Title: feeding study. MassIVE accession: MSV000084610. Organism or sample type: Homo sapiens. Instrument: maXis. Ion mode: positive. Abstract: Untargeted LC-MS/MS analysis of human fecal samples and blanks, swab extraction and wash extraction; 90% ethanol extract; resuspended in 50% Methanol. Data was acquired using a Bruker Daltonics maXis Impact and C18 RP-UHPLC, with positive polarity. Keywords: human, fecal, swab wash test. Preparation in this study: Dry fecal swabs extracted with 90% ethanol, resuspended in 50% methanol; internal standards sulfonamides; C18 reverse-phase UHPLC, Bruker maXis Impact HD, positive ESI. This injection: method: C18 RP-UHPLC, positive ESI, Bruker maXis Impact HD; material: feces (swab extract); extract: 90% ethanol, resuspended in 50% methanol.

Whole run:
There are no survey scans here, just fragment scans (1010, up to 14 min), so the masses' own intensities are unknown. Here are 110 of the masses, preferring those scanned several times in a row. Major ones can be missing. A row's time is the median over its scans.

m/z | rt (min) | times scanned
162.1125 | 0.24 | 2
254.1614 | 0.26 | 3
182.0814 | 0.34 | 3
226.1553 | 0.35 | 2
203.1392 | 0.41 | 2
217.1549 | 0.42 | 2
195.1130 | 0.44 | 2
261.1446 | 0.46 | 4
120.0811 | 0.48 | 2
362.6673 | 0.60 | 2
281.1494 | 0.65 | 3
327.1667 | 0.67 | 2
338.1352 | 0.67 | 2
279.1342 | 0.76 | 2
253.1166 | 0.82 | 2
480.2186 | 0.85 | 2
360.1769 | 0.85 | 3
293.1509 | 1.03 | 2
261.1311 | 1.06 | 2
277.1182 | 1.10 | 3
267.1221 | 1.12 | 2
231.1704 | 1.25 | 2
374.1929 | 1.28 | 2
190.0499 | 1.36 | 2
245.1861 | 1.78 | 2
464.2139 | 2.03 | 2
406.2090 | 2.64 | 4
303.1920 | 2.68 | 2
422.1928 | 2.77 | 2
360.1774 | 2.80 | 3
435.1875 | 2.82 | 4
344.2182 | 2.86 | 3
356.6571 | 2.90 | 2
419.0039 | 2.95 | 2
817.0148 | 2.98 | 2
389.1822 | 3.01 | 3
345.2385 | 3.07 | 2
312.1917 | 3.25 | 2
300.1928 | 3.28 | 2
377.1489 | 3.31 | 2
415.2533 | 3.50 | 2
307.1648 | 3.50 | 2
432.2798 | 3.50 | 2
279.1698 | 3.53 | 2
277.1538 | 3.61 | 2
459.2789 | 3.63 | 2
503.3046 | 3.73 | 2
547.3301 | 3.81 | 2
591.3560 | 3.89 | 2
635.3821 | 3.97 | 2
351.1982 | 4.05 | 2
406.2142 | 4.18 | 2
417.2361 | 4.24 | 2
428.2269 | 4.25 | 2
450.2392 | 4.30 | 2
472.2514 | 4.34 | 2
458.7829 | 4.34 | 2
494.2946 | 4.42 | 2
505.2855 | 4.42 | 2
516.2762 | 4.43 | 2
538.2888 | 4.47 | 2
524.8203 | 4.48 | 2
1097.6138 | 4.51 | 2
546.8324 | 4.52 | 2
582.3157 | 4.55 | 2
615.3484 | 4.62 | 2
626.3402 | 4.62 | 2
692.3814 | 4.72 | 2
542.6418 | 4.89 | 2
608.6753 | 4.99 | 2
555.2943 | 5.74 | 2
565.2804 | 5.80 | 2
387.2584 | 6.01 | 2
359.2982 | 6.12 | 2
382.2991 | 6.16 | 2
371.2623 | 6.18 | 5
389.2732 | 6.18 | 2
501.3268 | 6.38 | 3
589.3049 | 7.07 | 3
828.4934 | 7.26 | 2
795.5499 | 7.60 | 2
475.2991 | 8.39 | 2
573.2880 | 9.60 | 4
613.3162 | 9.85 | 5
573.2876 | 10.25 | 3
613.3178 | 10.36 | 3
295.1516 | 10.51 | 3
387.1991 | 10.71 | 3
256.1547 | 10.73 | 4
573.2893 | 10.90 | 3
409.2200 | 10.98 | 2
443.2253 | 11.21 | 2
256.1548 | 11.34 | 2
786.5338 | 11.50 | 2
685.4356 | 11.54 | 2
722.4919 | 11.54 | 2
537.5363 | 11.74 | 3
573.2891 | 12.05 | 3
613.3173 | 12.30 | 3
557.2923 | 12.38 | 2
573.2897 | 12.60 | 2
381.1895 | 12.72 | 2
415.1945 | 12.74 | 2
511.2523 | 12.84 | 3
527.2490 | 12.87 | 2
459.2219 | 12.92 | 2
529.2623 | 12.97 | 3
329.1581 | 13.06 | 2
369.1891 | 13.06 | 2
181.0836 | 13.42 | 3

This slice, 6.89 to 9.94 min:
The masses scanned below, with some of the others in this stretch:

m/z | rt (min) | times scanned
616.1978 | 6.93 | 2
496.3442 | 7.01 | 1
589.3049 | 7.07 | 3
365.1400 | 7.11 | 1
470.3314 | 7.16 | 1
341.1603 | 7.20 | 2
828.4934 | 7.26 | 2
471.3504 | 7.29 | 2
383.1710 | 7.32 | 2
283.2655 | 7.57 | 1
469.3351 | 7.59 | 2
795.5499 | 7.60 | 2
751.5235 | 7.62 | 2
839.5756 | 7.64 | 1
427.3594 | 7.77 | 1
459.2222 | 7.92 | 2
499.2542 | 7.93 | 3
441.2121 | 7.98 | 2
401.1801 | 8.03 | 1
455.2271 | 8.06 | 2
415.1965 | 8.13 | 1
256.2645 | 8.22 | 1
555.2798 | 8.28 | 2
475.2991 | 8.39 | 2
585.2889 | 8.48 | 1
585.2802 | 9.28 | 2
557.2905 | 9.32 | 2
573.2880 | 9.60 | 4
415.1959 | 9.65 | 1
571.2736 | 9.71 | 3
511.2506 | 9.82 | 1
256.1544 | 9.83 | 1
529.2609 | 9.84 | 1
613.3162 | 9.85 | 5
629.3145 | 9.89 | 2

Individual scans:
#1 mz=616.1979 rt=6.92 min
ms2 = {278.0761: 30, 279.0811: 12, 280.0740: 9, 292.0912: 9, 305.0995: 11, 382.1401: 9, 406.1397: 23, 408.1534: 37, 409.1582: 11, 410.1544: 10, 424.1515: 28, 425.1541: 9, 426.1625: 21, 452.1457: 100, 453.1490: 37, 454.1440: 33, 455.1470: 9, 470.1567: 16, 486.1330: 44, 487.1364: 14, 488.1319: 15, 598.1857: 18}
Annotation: Losses from the precursor: H2O to 598.1857, C6H10O5 to 454.1440. No confident formula. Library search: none.

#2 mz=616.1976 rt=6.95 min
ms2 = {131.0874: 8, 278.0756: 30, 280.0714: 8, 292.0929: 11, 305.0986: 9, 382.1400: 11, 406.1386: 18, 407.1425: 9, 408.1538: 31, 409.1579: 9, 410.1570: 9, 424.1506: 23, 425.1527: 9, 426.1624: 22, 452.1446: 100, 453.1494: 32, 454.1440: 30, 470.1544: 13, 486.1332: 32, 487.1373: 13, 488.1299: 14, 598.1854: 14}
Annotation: Losses from the precursor: H2O to 598.1854, C6H10O5 to 454.1440. Tentative formulas, best first: C37H30NO8+ 0.71. Assuming C37H30NO8+: peaks explained: 598.1854 C37H28NO7+, 488.1299 C34H18NO3+, 486.1332 C31H20NO5+, 470.1544 C35H20NO+, 454.1440 C31H20NO3+, 452.1446 C35H18N+, 407.1425 C31H19O+, 305.0986 C23H13O+. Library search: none.

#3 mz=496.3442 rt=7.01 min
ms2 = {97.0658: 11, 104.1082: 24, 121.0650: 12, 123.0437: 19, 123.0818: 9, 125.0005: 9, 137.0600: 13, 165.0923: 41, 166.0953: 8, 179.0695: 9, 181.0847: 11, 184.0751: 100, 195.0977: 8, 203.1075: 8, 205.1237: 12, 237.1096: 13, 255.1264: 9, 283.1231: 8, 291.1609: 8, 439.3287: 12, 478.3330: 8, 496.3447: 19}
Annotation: Composition C24H51NO7P+; not identified further. Estimated probability 0.98. Likely class: Glycerophospholipids. This scan alone may not settle the call.
Annotated peaks:
  496.3447 = C24H51NO7P+ precursor
  478.3330 = C24H49NO6P+ (loss of H2O)
  205.1237 = C13H17O2+
  203.1075 = C13H15O2+
  179.0695 = C10H11O3+
  165.0923 = C10H13O2+
  137.0600 = C8H9O2+
  125.0005 = C2H6O4P+
  123.0818 = C8H11O+
  123.0437 = C7H7O2+
  121.0650 = C8H9O+
  104.1082 = C5H14NO+
  97.0658 = C6H9O+

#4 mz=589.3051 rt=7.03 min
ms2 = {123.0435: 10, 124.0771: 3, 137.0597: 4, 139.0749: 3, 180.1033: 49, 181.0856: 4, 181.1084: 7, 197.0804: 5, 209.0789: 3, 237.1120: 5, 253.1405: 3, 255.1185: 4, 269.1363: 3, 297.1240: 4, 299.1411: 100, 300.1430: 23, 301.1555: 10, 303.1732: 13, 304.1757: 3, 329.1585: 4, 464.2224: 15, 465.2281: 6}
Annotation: C33H41N4O6+; most likely C33H40N4O6 as [M+H]+. No structure assigned. Estimated probability 0.75. Likely class: Tetrapyrroles and derivatives. This scan alone may not settle the call.
Ranked candidates for C33H40N4O6 [M+H]+:
  C=CC1=C(C)C(Cc2[nH]c(Cc3[nH]c(CC4NC(=O)C(C)=C4C=C)c(C)c3CCC(=O)O)c(CCC(=O)O)c2C)NC1=O, p=16%
  none of these, p=84%
Annotated peaks:
  301.1555 = C17H21N2O3+
  299.1411 = C17H19N2O3+
  297.1240 = C17H17N2O3+
  237.1120 = C13H17O4+
  197.0804 = C10H13O4+
  180.1033 = C10H14NO2+
  137.0597 = C8H9O2+
  123.0435 = C7H7O2+

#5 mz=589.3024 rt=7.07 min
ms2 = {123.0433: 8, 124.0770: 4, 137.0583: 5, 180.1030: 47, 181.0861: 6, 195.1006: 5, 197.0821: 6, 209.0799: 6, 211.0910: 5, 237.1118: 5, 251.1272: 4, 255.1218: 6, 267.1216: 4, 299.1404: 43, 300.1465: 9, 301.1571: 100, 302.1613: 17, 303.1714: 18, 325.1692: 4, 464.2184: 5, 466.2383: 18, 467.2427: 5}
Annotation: C33H41N4O6+; most likely C33H40N4O6 as [M+H]+. No structure assigned. Estimated probability 0.95. Likely class: Tetrapyrroles and derivatives.
Annotated peaks:
  464.2184 = C26H30N3O5+ (loss of C7H11NO)
  303.1714 = C17H23N2O3+
  301.1571 = C17H21N2O3+
  299.1404 = C17H19N2O3+
  237.1118 = C13H17O4+
  181.0861 = C10H13O3+
  180.1030 = C10H14NO2+

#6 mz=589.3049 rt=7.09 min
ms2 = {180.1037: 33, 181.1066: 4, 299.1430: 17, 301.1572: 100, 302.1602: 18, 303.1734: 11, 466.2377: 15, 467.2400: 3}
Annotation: Tentative composition C33H41N4O6+. This scan alone may not settle the call. Estimated probability 0.78.
Ranked candidates for C33H40N4O6 [M+H]+:
  C=CC1=C(C)C(Cc2[nH]c(Cc3[nH]c(CC4NC(=O)C(C)=C4C=C)c(C)c3CCC(=O)O)c(CCC(=O)O)c2C)NC1=O, p=16%
  none of these, p=84%
Annotated peaks:
  301.1572 = C17H21N2O3+
  299.1430 = C22H19O+
  180.1037 = C10H14NO2+

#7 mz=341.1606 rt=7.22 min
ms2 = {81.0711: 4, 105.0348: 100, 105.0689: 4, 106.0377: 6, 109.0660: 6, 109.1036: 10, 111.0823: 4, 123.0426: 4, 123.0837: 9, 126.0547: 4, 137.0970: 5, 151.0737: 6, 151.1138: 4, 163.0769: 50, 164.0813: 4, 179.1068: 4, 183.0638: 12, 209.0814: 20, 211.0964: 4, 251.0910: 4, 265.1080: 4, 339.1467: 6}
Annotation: By mass alone: 137.0970 C9H13O+, 109.0660 C7H9O+. Tentative formulas, best first: C18H21N4O3+ 0.45. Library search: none.

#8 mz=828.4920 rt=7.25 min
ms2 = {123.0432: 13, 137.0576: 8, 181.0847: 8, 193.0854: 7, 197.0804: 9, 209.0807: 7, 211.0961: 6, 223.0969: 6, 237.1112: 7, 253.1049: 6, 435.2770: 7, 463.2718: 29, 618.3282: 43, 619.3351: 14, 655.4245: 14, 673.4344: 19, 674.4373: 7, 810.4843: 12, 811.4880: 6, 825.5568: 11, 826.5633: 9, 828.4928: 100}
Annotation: Losses from the precursor: H2O to 810.4843. No confident formula. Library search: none.

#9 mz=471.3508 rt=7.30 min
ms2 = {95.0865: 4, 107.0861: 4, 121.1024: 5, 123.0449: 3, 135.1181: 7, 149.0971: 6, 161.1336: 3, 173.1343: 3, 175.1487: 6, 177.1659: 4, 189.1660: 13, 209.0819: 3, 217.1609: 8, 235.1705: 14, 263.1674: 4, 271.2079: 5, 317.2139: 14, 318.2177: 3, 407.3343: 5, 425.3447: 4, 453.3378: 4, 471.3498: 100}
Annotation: [M+H]+ of C30H46O4, probably enoxolone, CC1(C(=O)O)CCC2(C)CCC3(C)C(=CC(=O)C4C5(C)CCC(O)C(C)(C)C5CCC43C)C2C1. This scan alone may not settle the call. Estimated probability 0.78.
Ranked candidates for C30H46O4 [M+H]+:
  enoxolone, CC1(C(=O)O)CCC2(C)CCC3(C)C(=CC(=O)C4C5(C)CCC(O)C(C)(C)C5CCC43C)C2C1, p=78%
  none of these, p=22%
Annotated peaks:
  471.3498 = C30H47O4+ precursor
  453.3378 = C30H45O3+ (loss of H2O)
  425.3447 = C29H45O2+ (loss of CH2O2)
  407.3343 = C29H43O+ (loss of CH2O2 + H2O)
  317.2139 = C20H29O3+ (loss of C10H18O)
  271.2079 = C19H27O+
  235.1705 = C15H23O2+
  217.1609 = C15H21O+
  209.0819 = C11H13O4+
  175.1487 = C13H19+
  161.1336 = C12H17+
  149.0971 = C10H13O+
  135.1181 = C10H15+
  123.0449 = C7H7O2+
  121.1024 = C9H13+
  107.0861 = C8H11+
  95.0865 = C7H11+

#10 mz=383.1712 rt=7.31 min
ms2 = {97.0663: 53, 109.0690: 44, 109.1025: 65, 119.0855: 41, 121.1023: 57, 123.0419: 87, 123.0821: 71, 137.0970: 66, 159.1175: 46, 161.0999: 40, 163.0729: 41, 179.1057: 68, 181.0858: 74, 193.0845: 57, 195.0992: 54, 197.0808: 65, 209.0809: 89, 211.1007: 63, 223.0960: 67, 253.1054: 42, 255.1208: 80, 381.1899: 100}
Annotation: Tentative composition C19H27O8+. This scan alone may not settle the call.

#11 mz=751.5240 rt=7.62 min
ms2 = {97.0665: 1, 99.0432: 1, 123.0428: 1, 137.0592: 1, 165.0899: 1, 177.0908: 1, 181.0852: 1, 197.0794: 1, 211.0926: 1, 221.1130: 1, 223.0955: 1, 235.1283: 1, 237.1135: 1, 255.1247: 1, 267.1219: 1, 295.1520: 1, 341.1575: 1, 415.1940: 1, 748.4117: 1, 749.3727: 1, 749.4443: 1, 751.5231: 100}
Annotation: Tentative composition C37H76NaO13+. This ion alone may not settle the call. Estimated probability 0.51.
Annotated peaks:
  751.5231 = C37H76NaO13+ precursor
  255.1247 = C13H19O5+
  237.1135 = C13H17O4+
  177.0908 = C11H13O2+
  137.0592 = C8H9O2+
  99.0432 = C5H7O2+

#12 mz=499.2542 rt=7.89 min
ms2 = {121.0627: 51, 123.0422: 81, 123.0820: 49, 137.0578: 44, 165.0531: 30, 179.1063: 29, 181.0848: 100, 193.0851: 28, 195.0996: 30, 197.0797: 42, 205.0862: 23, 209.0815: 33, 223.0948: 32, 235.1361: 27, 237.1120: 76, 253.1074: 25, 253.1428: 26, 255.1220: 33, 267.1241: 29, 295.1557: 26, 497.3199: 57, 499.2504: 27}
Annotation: By mass alone: 123.0820 C8H11O+. No confident formula. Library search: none.

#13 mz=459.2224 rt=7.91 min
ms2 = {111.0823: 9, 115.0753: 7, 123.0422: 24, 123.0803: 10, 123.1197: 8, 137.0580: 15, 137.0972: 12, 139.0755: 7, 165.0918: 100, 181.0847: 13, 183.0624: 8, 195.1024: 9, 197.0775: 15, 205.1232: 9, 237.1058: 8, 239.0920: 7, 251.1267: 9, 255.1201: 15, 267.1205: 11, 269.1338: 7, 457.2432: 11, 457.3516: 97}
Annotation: By mass alone: 137.0972 C9H13O+. No confident formula. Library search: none.

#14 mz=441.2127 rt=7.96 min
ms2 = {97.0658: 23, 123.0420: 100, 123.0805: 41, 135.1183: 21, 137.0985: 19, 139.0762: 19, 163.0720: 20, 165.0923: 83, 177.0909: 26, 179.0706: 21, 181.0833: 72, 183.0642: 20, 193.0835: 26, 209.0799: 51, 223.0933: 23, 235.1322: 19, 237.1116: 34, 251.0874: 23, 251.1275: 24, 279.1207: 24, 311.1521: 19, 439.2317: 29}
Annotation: By mass alone: 135.1183 C10H15+, 97.0658 C6H9O+. No confident formula. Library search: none.

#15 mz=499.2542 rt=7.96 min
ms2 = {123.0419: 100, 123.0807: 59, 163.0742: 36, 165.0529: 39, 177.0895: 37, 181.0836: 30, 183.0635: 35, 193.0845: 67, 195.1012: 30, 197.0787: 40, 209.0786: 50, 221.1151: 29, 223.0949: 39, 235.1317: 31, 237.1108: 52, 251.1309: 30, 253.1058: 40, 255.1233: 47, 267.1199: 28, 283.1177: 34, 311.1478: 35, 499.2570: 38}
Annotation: No confident formula. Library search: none.

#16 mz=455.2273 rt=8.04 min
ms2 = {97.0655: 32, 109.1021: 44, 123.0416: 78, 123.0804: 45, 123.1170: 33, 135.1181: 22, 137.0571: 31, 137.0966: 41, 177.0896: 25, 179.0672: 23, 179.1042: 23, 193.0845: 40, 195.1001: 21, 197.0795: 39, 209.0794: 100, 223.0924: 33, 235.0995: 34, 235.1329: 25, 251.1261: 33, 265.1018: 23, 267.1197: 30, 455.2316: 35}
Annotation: C21H36NaO9+; most likely C21H36O9 as [M+Na]+. No structure assigned. This scan alone may not settle the call. Estimated probability 0.76.
Annotated peaks:
  455.2316 = C21H36NaO9+ precursor
  267.1197 = C12H20NaO5+ (loss of C9H16O4)
  251.1261 = C12H20NaO4+
  209.0794 = C9H14NaO4+
  197.0795 = C8H14NaO4+
  195.1001 = C9H16NaO3+
  193.0845 = C9H14NaO3+
  179.1042 = C9H16NaO2+
  179.0672 = C8H12NaO3+
  177.0896 = C9H14NaO2+
  137.0966 = C9H13O+
  137.0571 = C6H10NaO2+
  135.1181 = C10H15+
  123.1170 = C9H15+
  123.0804 = C8H11O+
  123.0416 = C5H8NaO2+
  109.1021 = C8H13+
  97.0655 = C6H9O+

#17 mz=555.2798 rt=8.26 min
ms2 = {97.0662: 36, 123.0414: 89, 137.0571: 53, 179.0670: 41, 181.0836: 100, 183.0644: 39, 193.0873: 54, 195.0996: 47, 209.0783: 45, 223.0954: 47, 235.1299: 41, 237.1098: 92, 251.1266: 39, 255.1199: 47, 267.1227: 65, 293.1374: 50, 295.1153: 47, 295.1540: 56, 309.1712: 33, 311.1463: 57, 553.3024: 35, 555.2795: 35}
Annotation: By mass alone: 97.0662 C6H9O+. No confident formula. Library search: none.

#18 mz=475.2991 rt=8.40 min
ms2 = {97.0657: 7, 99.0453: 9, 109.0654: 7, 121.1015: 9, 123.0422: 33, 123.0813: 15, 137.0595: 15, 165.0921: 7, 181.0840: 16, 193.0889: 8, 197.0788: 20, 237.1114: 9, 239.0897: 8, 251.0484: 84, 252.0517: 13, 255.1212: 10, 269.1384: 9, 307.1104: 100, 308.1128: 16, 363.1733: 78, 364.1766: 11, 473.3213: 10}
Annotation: C28H44O4P+; most likely C28H43O4P as [M+H]+. No structure assigned. Estimated probability 0.86.
Ranked candidates for C28H43O4P [M+H]+:
  bis(2,4-ditert-butylphenyl) hydrogen phosphate, CC(C)(C)c1ccc(OP(=O)(O)Oc2ccc(C(C)(C)C)cc2C(C)(C)C)c(C(C)(C)C)c1, p=44%
  bis(2,6-ditert-butylphenyl) hydrogen phosphate, CC(C)(C)c1cccc(C(C)(C)C)c1OP(=O)(O)Oc1c(C(C)(C)C)cccc1C(C)(C)C, p=7%
  bis(4-tert-butylphenyl) 2-ethylhexyl phosphate, CCCCC(CC)COP(=O)(Oc1ccc(C(C)(C)C)cc1)Oc1ccc(C(C)(C)C)cc1, p=4%
  CC(C)(C)CC(C)(C)c1ccc(OP(=O)(O)Oc2ccc(C(C)(C)CC(C)(C)C)cc2)cc1, p=3%
  none of these, p=42%
Annotated peaks:
  363.1733 = C20H28O4P+ (loss of C8H16)
  307.1104 = C16H20O4P+ (loss of C12H24)
  123.0813 = C8H11O+
  121.1015 = C9H13+
  109.0654 = C7H9O+
  97.0657 = C6H9O+

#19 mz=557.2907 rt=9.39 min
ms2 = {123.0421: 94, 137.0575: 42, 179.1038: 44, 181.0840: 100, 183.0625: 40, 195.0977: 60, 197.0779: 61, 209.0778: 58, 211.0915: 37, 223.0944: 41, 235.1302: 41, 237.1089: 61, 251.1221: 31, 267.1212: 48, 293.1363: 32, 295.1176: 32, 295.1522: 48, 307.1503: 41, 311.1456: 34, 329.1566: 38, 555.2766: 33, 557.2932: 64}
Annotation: No confident formula. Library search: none.

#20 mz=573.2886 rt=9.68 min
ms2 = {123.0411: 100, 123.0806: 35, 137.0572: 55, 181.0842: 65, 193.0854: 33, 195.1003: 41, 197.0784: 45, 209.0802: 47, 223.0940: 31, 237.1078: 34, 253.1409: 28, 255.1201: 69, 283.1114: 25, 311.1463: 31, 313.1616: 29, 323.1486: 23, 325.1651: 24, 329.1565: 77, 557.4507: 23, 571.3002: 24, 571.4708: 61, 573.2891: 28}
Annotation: No confident formula. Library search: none.

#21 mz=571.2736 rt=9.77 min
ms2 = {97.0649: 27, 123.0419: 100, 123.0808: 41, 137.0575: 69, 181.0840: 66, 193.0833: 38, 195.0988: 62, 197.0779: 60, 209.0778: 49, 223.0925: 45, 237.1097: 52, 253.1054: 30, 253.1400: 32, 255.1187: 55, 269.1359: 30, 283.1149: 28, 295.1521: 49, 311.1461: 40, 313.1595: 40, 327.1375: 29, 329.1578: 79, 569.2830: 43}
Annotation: No confident formula. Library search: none.

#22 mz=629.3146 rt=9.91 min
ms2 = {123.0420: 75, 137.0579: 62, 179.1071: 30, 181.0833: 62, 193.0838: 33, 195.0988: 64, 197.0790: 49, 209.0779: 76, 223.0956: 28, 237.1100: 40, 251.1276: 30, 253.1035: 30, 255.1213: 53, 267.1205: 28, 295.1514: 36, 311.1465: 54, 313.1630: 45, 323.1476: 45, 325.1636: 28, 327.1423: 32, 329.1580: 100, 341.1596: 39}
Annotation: Tentative formulas, best first: C29H50NaO13+ 0.13. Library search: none.

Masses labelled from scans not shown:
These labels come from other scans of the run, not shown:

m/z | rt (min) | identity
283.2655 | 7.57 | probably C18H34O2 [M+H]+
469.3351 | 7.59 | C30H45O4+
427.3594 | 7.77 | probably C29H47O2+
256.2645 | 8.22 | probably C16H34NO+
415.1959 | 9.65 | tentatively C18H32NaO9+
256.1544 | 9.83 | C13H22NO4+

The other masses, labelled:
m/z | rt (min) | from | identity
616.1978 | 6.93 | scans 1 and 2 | no label
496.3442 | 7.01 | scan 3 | probably C24H51NO7P+
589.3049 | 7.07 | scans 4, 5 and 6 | probably C33H40N4O6 [M+H]+
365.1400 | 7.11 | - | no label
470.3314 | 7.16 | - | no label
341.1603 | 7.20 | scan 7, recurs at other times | no label (perhaps background, or a peak's tail)
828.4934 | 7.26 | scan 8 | no label
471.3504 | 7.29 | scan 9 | likely enoxolone, C30H46O4 [M+H]+
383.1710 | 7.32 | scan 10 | tentatively C19H27O8+
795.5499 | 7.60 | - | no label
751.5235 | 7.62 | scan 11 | tentatively C37H76NaO13+
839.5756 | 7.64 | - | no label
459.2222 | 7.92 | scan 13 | no label
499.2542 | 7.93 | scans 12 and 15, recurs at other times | no label (perhaps background, or a peak's tail)
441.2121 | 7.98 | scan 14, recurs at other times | no label (perhaps background, or a peak's tail)
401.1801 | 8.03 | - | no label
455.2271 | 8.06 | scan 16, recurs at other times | probably C21H36O9 [M+Na]+ (perhaps background, or a peak's tail)
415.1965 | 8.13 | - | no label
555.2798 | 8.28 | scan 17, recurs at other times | no label (perhaps background, or a peak's tail)
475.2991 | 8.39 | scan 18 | probably C28H43O4P [M+H]+
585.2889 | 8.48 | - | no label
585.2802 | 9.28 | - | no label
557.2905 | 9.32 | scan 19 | no label
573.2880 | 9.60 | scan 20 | no label
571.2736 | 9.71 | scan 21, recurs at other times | no label (perhaps background, or a peak's tail)
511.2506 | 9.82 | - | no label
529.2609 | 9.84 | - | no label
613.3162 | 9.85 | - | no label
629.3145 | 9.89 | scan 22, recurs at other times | no label (perhaps background, or a peak's tail)